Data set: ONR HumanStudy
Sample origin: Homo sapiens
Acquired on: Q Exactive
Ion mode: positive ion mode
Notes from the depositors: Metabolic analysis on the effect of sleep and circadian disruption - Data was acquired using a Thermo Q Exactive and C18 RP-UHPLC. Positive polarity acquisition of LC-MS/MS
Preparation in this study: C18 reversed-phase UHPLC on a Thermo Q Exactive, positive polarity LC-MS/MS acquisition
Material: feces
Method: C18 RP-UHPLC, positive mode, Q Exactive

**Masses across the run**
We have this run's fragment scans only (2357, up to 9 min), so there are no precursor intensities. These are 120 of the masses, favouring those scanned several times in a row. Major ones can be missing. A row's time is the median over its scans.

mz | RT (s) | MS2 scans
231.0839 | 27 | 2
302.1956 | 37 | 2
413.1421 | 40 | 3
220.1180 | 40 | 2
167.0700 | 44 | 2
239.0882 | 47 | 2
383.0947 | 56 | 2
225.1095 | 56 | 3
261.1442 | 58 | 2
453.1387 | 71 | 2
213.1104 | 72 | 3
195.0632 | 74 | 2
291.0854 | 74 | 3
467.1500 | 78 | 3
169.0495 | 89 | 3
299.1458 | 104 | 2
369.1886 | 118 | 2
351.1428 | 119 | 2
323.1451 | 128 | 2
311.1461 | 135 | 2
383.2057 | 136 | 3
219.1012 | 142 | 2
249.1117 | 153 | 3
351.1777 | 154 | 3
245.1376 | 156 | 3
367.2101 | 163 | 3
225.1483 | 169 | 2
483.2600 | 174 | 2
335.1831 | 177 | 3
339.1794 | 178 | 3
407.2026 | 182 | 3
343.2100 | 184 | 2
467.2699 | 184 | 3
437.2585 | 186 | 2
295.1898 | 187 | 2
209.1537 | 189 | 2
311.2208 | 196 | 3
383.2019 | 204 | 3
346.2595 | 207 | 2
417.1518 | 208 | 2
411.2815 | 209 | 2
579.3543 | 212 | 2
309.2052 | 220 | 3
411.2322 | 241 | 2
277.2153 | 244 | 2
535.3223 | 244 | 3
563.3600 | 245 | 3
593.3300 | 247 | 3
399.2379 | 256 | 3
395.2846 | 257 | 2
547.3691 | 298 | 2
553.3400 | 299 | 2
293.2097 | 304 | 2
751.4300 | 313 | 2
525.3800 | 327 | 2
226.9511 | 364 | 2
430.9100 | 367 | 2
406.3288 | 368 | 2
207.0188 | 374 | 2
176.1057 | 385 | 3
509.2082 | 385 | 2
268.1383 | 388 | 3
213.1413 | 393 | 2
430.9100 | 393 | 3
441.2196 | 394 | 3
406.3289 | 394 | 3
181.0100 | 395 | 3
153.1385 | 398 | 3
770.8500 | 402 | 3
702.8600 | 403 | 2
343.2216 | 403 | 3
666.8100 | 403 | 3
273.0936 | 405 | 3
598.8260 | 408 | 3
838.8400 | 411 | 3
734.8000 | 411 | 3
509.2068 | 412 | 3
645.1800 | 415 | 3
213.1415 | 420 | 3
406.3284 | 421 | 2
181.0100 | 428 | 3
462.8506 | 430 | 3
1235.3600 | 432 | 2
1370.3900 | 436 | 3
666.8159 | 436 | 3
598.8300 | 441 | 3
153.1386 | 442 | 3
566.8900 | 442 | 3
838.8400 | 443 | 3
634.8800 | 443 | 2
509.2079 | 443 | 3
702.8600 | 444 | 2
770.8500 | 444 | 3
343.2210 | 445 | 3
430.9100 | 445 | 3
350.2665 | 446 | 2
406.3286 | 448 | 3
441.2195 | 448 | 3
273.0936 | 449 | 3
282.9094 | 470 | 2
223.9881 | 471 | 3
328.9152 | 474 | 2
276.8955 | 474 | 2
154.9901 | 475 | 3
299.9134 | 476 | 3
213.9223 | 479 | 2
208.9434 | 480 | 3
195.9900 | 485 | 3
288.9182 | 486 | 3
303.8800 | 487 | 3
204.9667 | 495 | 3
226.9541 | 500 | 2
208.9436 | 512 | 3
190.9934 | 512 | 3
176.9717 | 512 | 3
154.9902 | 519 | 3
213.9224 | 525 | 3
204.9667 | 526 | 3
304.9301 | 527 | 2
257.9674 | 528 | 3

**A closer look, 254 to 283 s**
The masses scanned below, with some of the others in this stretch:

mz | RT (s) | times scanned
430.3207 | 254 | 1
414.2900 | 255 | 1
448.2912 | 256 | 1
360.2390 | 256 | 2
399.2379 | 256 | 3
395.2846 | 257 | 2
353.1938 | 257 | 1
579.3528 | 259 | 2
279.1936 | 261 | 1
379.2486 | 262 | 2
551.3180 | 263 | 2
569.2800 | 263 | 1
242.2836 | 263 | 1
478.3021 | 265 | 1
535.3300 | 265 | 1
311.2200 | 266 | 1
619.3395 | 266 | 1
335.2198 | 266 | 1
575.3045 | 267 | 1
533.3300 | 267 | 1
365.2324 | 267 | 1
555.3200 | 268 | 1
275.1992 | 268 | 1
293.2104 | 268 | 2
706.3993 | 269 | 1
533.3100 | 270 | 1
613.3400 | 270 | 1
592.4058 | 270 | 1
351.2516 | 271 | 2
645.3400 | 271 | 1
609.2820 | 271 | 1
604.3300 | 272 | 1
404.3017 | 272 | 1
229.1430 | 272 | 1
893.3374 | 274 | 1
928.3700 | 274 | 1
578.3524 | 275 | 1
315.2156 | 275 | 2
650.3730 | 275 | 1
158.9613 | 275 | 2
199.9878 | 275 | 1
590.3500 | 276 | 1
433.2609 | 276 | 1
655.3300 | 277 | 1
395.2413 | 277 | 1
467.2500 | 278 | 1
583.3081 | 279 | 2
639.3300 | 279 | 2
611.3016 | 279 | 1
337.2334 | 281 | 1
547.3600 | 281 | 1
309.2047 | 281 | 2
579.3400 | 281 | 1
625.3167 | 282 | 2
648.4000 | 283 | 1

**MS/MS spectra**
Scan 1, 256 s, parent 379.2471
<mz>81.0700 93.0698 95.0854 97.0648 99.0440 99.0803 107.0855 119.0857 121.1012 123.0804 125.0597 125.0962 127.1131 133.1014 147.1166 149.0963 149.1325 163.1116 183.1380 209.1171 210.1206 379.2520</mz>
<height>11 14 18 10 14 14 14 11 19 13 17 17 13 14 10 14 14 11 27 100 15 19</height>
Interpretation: Composition C22H35O5+; not identified further.
Peak formulas, by exact mass: m/z 81.0700 C6H9+ | m/z 93.0698 C7H9+ | m/z 95.0854 C7H11+ | m/z 97.0648 C6H9O+ | m/z 99.0440 C5H7O2+ | m/z 99.0803 C6H11O+ | m/z 107.0855 C8H11+ | m/z 119.0857 C9H11+ | m/z 125.0597 C7H9O2+ | m/z 133.1014 C10H13+ | m/z 147.1166 C11H15+ | m/z 149.1325 C11H17+ | m/z 163.1116 C11H15O+ | m/z 183.1380 C11H19O2+ | m/z 209.1171 C12H17O3+ | m/z 379.2520 precursor

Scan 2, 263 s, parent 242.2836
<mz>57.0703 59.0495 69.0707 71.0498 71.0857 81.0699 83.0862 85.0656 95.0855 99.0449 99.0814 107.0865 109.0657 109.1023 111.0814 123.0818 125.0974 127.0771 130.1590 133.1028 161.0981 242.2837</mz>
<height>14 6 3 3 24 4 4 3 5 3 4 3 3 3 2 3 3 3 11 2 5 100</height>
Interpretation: Composition C16H36N+; not identified further.
Peak formulas, by exact mass: m/z 57.0703 C4H9+ | m/z 69.0707 C5H9+ | m/z 71.0857 C5H11+ | m/z 83.0862 C6H11+ | m/z 130.1590 C8H20N+ | m/z 242.2837 precursor

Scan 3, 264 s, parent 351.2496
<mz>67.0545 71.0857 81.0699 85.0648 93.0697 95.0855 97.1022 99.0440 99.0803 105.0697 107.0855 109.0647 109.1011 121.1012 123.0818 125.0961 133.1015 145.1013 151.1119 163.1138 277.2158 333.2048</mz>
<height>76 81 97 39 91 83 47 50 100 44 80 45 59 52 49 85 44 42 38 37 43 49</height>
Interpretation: Composition C21H35O4+; not identified further.
Peak formulas, by exact mass: m/z 67.0545 C5H7+ | m/z 71.0857 C5H11+ | m/z 81.0699 C6H9+ | m/z 85.0648 C5H9O+ | m/z 93.0697 C7H9+ | m/z 95.0855 C7H11+ | m/z 97.1022 C7H13+ | m/z 99.0440 C5H7O2+ | m/z 99.0803 C6H11O+ | m/z 105.0697 C8H9+ | m/z 107.0855 C8H11+ | m/z 109.0647 C7H9O+ | m/z 109.1011 C8H13+ | m/z 133.1015 C10H13+ | m/z 145.1013 C11H13+ | m/z 151.1119 C10H15O+ | m/z 277.2158 C18H29O2+ loss of C3H6O2

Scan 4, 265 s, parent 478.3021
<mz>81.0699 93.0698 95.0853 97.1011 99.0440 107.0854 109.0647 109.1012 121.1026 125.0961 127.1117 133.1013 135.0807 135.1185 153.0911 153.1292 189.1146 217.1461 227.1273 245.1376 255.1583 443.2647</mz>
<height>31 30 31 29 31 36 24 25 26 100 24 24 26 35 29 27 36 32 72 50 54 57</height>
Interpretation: Composition C23H44NO9+; not identified further. Likely class: Glycerolipids.
Peak formulas, by exact mass: m/z 81.0699 C6H9+ | m/z 93.0698 C7H9+ | m/z 95.0853 C7H11+ | m/z 97.1011 C7H13+ | m/z 99.0440 C5H7O2+ | m/z 107.0854 C8H11+ | m/z 109.0647 C7H9O+ | m/z 109.1012 C8H13+ | m/z 127.1117 C8H15O+ | m/z 133.1013 C10H13+ | m/z 153.0911 C9H13O2+ | m/z 227.1273 C12H19O4+ | m/z 245.1376 C12H21O5+ | m/z 255.1583 C14H23O4+ | m/z 443.2647 C23H39O8+ loss of H2O + NH3

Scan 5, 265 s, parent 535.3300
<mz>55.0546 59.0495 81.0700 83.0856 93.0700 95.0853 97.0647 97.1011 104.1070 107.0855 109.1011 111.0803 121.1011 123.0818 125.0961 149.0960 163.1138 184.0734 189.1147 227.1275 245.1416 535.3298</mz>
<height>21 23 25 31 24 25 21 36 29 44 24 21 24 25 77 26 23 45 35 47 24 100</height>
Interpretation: Small ions: 109.1011 C8H13+, 107.0855 C8H11+, 104.1070 C5H14NO+, 97.1011 C7H13+, 95.0853 C7H11+, 93.0700 C7H9+, 83.0856 C6H11+, 81.0700 C6H9+, 59.0495 C3H7O+, 55.0546 C4H7+. Often a marker: 104.1070 (choline); isomers are possible.

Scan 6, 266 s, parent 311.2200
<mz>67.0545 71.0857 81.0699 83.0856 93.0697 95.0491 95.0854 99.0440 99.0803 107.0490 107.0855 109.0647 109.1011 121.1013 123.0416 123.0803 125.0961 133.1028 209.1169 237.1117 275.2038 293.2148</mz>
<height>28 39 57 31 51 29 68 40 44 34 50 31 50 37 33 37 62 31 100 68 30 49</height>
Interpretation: Composition C18H31O4+; not identified further.
Peak formulas, by exact mass: m/z 67.0545 C5H7+ | m/z 71.0857 C5H11+ | m/z 81.0699 C6H9+ | m/z 83.0856 C6H11+ | m/z 93.0697 C7H9+ | m/z 95.0491 C6H7O+ | m/z 95.0854 C7H11+ | m/z 99.0440 C5H7O2+ | m/z 99.0803 C6H11O+ | m/z 107.0490 C7H7O+ | m/z 107.0855 C8H11+ | m/z 109.0647 C7H9O+ | m/z 109.1011 C8H13+ | m/z 209.1169 C12H17O3+

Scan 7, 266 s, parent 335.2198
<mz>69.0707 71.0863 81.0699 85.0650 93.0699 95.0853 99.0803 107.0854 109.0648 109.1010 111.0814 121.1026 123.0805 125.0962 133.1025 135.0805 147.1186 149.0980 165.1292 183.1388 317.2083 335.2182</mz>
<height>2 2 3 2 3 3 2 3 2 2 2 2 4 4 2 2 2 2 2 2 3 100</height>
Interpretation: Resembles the [M+H-H2O]+ spectrum of FA 18:3;O2 (m/z 293.2111); the precursor differs by +C2H2O. That gives C20H31O4+. The link is tentative.
Peak formulas, by exact mass: m/z 69.0707 C5H9+ | m/z 81.0699 C6H9+ | m/z 85.0650 C5H9O+ | m/z 93.0699 C7H9+ | m/z 95.0853 C7H11+ | m/z 107.0854 C8H11+ | m/z 109.0648 C7H9O+ | m/z 109.1010 C8H13+ | m/z 111.0814 C7H11O+ | m/z 133.1025 C10H13+ | m/z 317.2083 C20H29O3+ loss of H2O | m/z 335.2182 precursor

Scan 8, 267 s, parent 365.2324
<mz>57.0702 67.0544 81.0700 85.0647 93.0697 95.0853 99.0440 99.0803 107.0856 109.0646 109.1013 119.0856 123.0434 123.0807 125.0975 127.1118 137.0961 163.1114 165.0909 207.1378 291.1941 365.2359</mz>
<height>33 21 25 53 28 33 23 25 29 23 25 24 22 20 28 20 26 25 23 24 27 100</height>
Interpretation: Tentative formulas, best first: C21H33O5+ 0.53. Assuming C21H33O5+: fragment formulas: 291.1941 C18H27O3+, 207.1378 C13H19O2+, 165.0909 C10H13O2+, 163.1114 C11H15O+, 137.0961 C9H13O+, 127.1118 C8H15O+, 123.0434 C7H7O2+, 119.0856 C9H11+, 109.1013 C8H13+, 109.0646 C7H9O+, 107.0856 C8H11+, 99.0803 C6H11O+, 99.0440 C5H7O2+, 95.0853 C7H11+, 93.0697 C7H9+, 85.0647 C5H9O+, 81.0700 C6H9+, 67.0544 C5H7+, 57.0702 C4H9+. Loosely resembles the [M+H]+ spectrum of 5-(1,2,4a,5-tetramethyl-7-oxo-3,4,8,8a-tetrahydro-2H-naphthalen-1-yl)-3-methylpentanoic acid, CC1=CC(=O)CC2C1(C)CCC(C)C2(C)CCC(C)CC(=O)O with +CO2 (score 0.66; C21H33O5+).

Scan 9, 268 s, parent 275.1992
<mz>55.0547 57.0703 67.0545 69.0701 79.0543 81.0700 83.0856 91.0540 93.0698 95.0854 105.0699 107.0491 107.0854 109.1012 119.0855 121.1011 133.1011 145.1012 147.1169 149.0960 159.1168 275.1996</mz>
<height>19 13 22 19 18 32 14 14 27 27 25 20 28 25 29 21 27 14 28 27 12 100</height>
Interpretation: Composition C18H27O2+; not identified further.
Peak formulas, by exact mass: m/z 55.0547 C4H7+ | m/z 57.0703 C4H9+ | m/z 67.0545 C5H7+ | m/z 69.0701 C5H9+ | m/z 79.0543 C6H7+ | m/z 81.0700 C6H9+ | m/z 83.0856 C6H11+ | m/z 91.0540 C7H7+ | m/z 93.0698 C7H9+ | m/z 95.0854 C7H11+ | m/z 105.0699 C8H9+ | m/z 107.0491 C7H7O+ | m/z 107.0854 C8H11+ | m/z 109.1012 C8H13+ | m/z 119.0855 C9H11+ | m/z 133.1011 C10H13+ | m/z 145.1012 C11H13+ | m/z 147.1169 C11H15+ | m/z 159.1168 C12H15+ | m/z 275.1996 precursor

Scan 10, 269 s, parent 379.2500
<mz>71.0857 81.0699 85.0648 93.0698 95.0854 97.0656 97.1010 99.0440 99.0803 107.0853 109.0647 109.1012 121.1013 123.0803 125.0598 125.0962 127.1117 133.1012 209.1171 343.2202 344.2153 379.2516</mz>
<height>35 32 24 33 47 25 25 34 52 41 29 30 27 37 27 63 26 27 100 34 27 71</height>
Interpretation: Precursor loses H2O + NH3 to 344.2153. Small ions: 133.1012 C10H13+, 109.1012 C8H13+, 107.0853 C8H11+, 97.1010 C7H13+, 97.0656 C6H9O+, 95.0854 C7H11+, 93.0698 C7H9+, 81.0699 C6H9+, 71.0857 C5H11+. Tentative formulas, best first: C22H35O5+ 0.21.

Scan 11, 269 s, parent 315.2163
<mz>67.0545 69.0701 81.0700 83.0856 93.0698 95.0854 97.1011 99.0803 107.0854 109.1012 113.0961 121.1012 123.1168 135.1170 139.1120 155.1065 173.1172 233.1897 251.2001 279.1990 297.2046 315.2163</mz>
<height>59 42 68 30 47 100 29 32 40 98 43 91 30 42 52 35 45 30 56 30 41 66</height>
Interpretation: Composition C17H31O5+; not identified further.
Peak formulas, by exact mass: m/z 67.0545 C5H7+ | m/z 69.0701 C5H9+ | m/z 81.0700 C6H9+ | m/z 83.0856 C6H11+ | m/z 93.0698 C7H9+ | m/z 95.0854 C7H11+ | m/z 97.1011 C7H13+ | m/z 99.0803 C6H11O+ | m/z 107.0854 C8H11+ | m/z 109.1012 C8H13+ | m/z 113.0961 C7H13O+ | m/z 123.1168 C9H15+ | m/z 135.1170 C10H15+ | m/z 139.1120 C9H15O+ | m/z 155.1065 C9H15O2+ | m/z 173.1172 C9H17O3+ | m/z 233.1897 C16H25O+ | m/z 251.2001 C16H27O2+ loss of CH2O2 + H2O | m/z 297.2046 C17H29O4+ loss of H2O | m/z 315.2163 precursor

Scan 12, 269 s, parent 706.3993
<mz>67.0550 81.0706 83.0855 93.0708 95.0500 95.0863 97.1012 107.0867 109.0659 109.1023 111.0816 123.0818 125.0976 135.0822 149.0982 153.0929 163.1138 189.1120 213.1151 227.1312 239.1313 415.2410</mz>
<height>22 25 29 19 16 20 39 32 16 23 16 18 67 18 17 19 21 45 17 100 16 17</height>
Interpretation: Small ions: 111.0816 C7H11O+, 109.1023 C8H13+, 109.0659 C7H9O+, 107.0867 C8H11+, 97.1012 C7H13+, 95.0863 C7H11+, 95.0500 C6H7O+, 93.0708 C7H9+, 83.0855 C6H11+, 81.0706 C6H9+, 67.0550 C5H7+.

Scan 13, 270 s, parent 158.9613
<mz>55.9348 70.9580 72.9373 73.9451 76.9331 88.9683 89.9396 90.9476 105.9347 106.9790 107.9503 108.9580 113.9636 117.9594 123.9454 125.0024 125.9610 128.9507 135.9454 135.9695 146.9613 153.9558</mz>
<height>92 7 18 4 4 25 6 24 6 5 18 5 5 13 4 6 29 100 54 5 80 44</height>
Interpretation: Likely salt cluster ion.

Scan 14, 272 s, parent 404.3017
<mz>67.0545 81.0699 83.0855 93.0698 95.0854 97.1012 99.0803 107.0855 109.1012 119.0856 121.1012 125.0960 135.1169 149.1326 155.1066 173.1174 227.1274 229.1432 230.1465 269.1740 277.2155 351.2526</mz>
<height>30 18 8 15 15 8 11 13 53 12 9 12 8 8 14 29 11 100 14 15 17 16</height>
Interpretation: C21H42NO6+; most likely C21H38O6 as [M+NH4]+. No structure assigned.
Peak formulas, by exact mass: m/z 67.0545 C5H7+ | m/z 81.0699 C6H9+ | m/z 83.0855 C6H11+ | m/z 93.0698 C7H9+ | m/z 95.0854 C7H11+ | m/z 97.1012 C7H13+ | m/z 99.0803 C6H11O+ | m/z 107.0855 C8H11+ | m/z 109.1012 C8H13+ | m/z 119.0856 C9H11+ | m/z 135.1169 C10H15+ | m/z 149.1326 C11H17+ | m/z 155.1066 C9H15O2+ | m/z 173.1174 C9H17O3+ | m/z 229.1432 C12H21O4+ | m/z 277.2155 C18H29O2+ | m/z 351.2526 C21H35O4+ loss of 2 H2O + NH3

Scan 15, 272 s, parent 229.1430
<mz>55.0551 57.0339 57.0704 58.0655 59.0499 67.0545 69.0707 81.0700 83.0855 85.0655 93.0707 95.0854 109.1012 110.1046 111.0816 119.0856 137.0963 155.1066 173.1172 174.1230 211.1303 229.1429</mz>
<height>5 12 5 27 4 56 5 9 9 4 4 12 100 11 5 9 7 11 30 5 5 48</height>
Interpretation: C12H21O4+; most likely C12H20O4 as [M+H]+. No structure assigned.
Peak formulas, by exact mass: m/z 55.0551 C4H7+ | m/z 57.0339 C3H5O+ | m/z 57.0704 C4H9+ | m/z 59.0499 C3H7O+ | m/z 67.0545 C5H7+ | m/z 69.0707 C5H9+ | m/z 81.0700 C6H9+ | m/z 83.0855 C6H11+ | m/z 85.0655 C5H9O+ | m/z 93.0707 C7H9+ | m/z 95.0854 C7H11+ | m/z 109.1012 C8H13+ | m/z 111.0816 C7H11O+ | m/z 119.0856 C9H11+ | m/z 137.0963 C9H13O+ loss of C3H8O3 | m/z 155.1066 C9H15O2+ loss of C3H6O2 | m/z 173.1172 C9H17O3+ loss of C3H4O | m/z 229.1429 precursor

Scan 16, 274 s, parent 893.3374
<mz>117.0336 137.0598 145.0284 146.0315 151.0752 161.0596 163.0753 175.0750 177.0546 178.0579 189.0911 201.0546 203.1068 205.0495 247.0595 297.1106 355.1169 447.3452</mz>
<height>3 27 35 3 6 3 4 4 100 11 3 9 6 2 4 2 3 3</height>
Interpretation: Composition C50H53O15+; not identified further.
Peak formulas, by exact mass: m/z 137.0598 C8H9O2+ | m/z 145.0284 C9H5O2+ | m/z 151.0752 C9H11O2+ | m/z 163.0753 C10H11O2+ | m/z 177.0546 C10H9O3+ | m/z 201.0546 C12H9O3+ | m/z 203.1068 C13H15O2+

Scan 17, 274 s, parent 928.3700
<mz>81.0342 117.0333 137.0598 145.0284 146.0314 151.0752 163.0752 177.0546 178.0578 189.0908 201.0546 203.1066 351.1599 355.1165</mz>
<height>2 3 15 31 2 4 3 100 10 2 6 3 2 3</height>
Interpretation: C50H58NO16+; most likely C50H54O16 as [M+NH4]+. No structure assigned.
Peak formulas, by exact mass: m/z 137.0598 C8H9O2+ | m/z 145.0284 C9H5O2+ | m/z 151.0752 C9H11O2+ | m/z 177.0546 C10H9O3+ | m/z 201.0546 C12H9O3+

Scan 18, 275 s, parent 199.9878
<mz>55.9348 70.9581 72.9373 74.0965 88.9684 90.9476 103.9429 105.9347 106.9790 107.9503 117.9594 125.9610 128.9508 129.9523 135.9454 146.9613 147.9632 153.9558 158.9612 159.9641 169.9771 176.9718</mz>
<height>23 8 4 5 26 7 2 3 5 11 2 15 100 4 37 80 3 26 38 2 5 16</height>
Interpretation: Likely inorganic or metal-containing ion.

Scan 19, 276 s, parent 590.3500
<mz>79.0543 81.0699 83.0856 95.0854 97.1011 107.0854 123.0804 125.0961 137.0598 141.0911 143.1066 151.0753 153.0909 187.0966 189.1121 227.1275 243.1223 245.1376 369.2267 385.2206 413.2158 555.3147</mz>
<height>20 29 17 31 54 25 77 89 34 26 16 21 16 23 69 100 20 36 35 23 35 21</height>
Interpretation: Best ion formula, uncertain: C29H52NO11+.
Peak formulas, by exact mass: m/z 79.0543 C6H7+ | m/z 81.0699 C6H9+ | m/z 83.0856 C6H11+ | m/z 95.0854 C7H11+ | m/z 97.1011 C7H13+ | m/z 107.0854 C8H11+ | m/z 137.0598 C8H9O2+ | m/z 141.0911 C8H13O2+ | m/z 143.1066 C8H15O2+ | m/z 151.0753 C9H11O2+ | m/z 153.0909 C9H13O2+ | m/z 187.0966 C9H15O4+ | m/z 189.1121 C9H17O4+ | m/z 227.1275 C12H19O4+ | m/z 243.1223 C12H19O5+ | m/z 245.1376 C12H21O5+ | m/z 369.2267 C20H33O6+ | m/z 385.2206 C20H33O7+ | m/z 413.2158 C21H33O8+ | m/z 555.3147 C29H47O10+ loss of H2O + NH3

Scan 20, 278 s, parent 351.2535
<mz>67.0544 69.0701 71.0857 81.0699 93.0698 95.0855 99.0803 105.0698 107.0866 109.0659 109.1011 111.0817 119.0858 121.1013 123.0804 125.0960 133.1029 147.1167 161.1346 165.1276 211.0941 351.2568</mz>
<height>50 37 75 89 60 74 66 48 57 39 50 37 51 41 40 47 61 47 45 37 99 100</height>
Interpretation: Comes out with scan 14, and the two masses fit one molecule, C21H38O6, as [M+NH4]+ there and [M+H-2H2O]+ here. The ion is then C21H35O4+.
Peak formulas, by exact mass: m/z 67.0544 C5H7+ | m/z 69.0701 C5H9+ | m/z 71.0857 C5H11+ | m/z 81.0699 C6H9+ | m/z 93.0698 C7H9+ | m/z 95.0855 C7H11+ | m/z 99.0803 C6H11O+ | m/z 105.0698 C8H9+ | m/z 107.0866 C8H11+ | m/z 109.0659 C7H9O+ | m/z 109.1011 C8H13+ | m/z 111.0817 C7H11O+ | m/z 119.0858 C9H11+ | m/z 147.1167 C11H15+ | m/z 165.1276 C11H17O+ | m/z 351.2568 precursor

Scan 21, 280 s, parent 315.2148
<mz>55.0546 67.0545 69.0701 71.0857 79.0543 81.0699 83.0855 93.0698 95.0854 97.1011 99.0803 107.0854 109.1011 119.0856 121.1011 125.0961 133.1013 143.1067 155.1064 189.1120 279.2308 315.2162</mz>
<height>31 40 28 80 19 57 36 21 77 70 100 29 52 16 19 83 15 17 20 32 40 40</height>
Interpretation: C17H31O5+; most likely C17H30O5 as [M+H]+. No structure assigned.
Peak formulas, by exact mass: m/z 55.0546 C4H7+ | m/z 67.0545 C5H7+ | m/z 69.0701 C5H9+ | m/z 71.0857 C5H11+ | m/z 79.0543 C6H7+ | m/z 81.0699 C6H9+ | m/z 83.0855 C6H11+ | m/z 93.0698 C7H9+ | m/z 95.0854 C7H11+ | m/z 97.1011 C7H13+ | m/z 99.0803 C6H11O+ | m/z 107.0854 C8H11+ | m/z 109.1011 C8H13+ | m/z 119.0856 C9H11+ | m/z 133.1013 C10H13+ | m/z 143.1067 C8H15O2+ | m/z 155.1064 C9H15O2+ | m/z 189.1120 C9H17O4+ | m/z 315.2162 precursor

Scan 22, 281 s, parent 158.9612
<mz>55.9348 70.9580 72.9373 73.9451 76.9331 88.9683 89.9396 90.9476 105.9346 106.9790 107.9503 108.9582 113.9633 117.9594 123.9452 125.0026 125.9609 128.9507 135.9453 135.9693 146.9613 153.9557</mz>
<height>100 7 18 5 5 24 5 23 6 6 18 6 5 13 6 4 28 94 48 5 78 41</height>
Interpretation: Likely inorganic or metal-containing ion.

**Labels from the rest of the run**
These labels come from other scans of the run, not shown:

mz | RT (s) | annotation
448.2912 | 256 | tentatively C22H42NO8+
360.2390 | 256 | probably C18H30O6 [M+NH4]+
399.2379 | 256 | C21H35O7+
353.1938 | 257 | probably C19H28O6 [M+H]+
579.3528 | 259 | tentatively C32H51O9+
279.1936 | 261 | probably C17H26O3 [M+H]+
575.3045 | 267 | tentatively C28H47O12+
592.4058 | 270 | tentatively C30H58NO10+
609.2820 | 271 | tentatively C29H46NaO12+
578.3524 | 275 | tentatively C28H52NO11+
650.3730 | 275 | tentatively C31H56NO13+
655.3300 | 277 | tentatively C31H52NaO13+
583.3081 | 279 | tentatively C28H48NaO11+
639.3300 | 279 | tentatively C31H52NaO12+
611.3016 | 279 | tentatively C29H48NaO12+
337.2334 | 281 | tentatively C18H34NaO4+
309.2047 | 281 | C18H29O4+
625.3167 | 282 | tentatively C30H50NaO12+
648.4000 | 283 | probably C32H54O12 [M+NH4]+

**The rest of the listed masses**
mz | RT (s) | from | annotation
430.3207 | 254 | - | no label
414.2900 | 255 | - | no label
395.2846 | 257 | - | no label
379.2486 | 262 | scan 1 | C22H35O5+
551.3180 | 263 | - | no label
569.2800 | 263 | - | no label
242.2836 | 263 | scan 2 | C16H36N+
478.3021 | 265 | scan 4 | C23H44NO9+
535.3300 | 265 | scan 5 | no label
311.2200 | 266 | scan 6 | C18H31O4+
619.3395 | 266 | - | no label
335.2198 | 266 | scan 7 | C20H31O4+
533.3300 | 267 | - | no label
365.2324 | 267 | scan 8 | no label
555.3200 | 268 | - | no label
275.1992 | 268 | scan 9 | C18H27O2+
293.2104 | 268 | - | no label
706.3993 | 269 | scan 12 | no label
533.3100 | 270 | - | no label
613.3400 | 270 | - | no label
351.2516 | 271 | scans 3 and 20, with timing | probably [M+H-2H2O]+ of the molecule that gives 404.3017 (C21H38O6)
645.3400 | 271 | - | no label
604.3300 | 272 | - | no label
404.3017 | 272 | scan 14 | probably C21H38O6 [M+NH4]+
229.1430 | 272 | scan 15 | probably C12H20O4 [M+H]+
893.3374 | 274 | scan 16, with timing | probably [M+H-H2O]+ of the molecule that gives 928.3700 (C50H54O16)
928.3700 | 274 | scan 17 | probably C50H54O16 [M+NH4]+
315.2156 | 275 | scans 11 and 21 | probably C17H30O5 [M+H]+
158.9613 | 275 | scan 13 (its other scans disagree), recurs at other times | probably a salt cluster ion (perhaps background, or a peak's tail)
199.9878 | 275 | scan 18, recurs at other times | probably an inorganic or metal-containing ion (perhaps background, or a peak's tail)
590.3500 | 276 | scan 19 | tentatively C29H52NO11+
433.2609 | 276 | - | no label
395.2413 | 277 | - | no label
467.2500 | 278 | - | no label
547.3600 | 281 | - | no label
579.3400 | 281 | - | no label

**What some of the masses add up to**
- At 272 s, 2 masses probably come from one molecule, C21H38O6: 404.3017 [M+NH4]+ and 351.2516 [M+H-2H2O]+.
- At 274 s, 2 masses probably come from one molecule, C50H54O16: 928.3700 [M+NH4]+ and 893.3374 [M+H-H2O]+.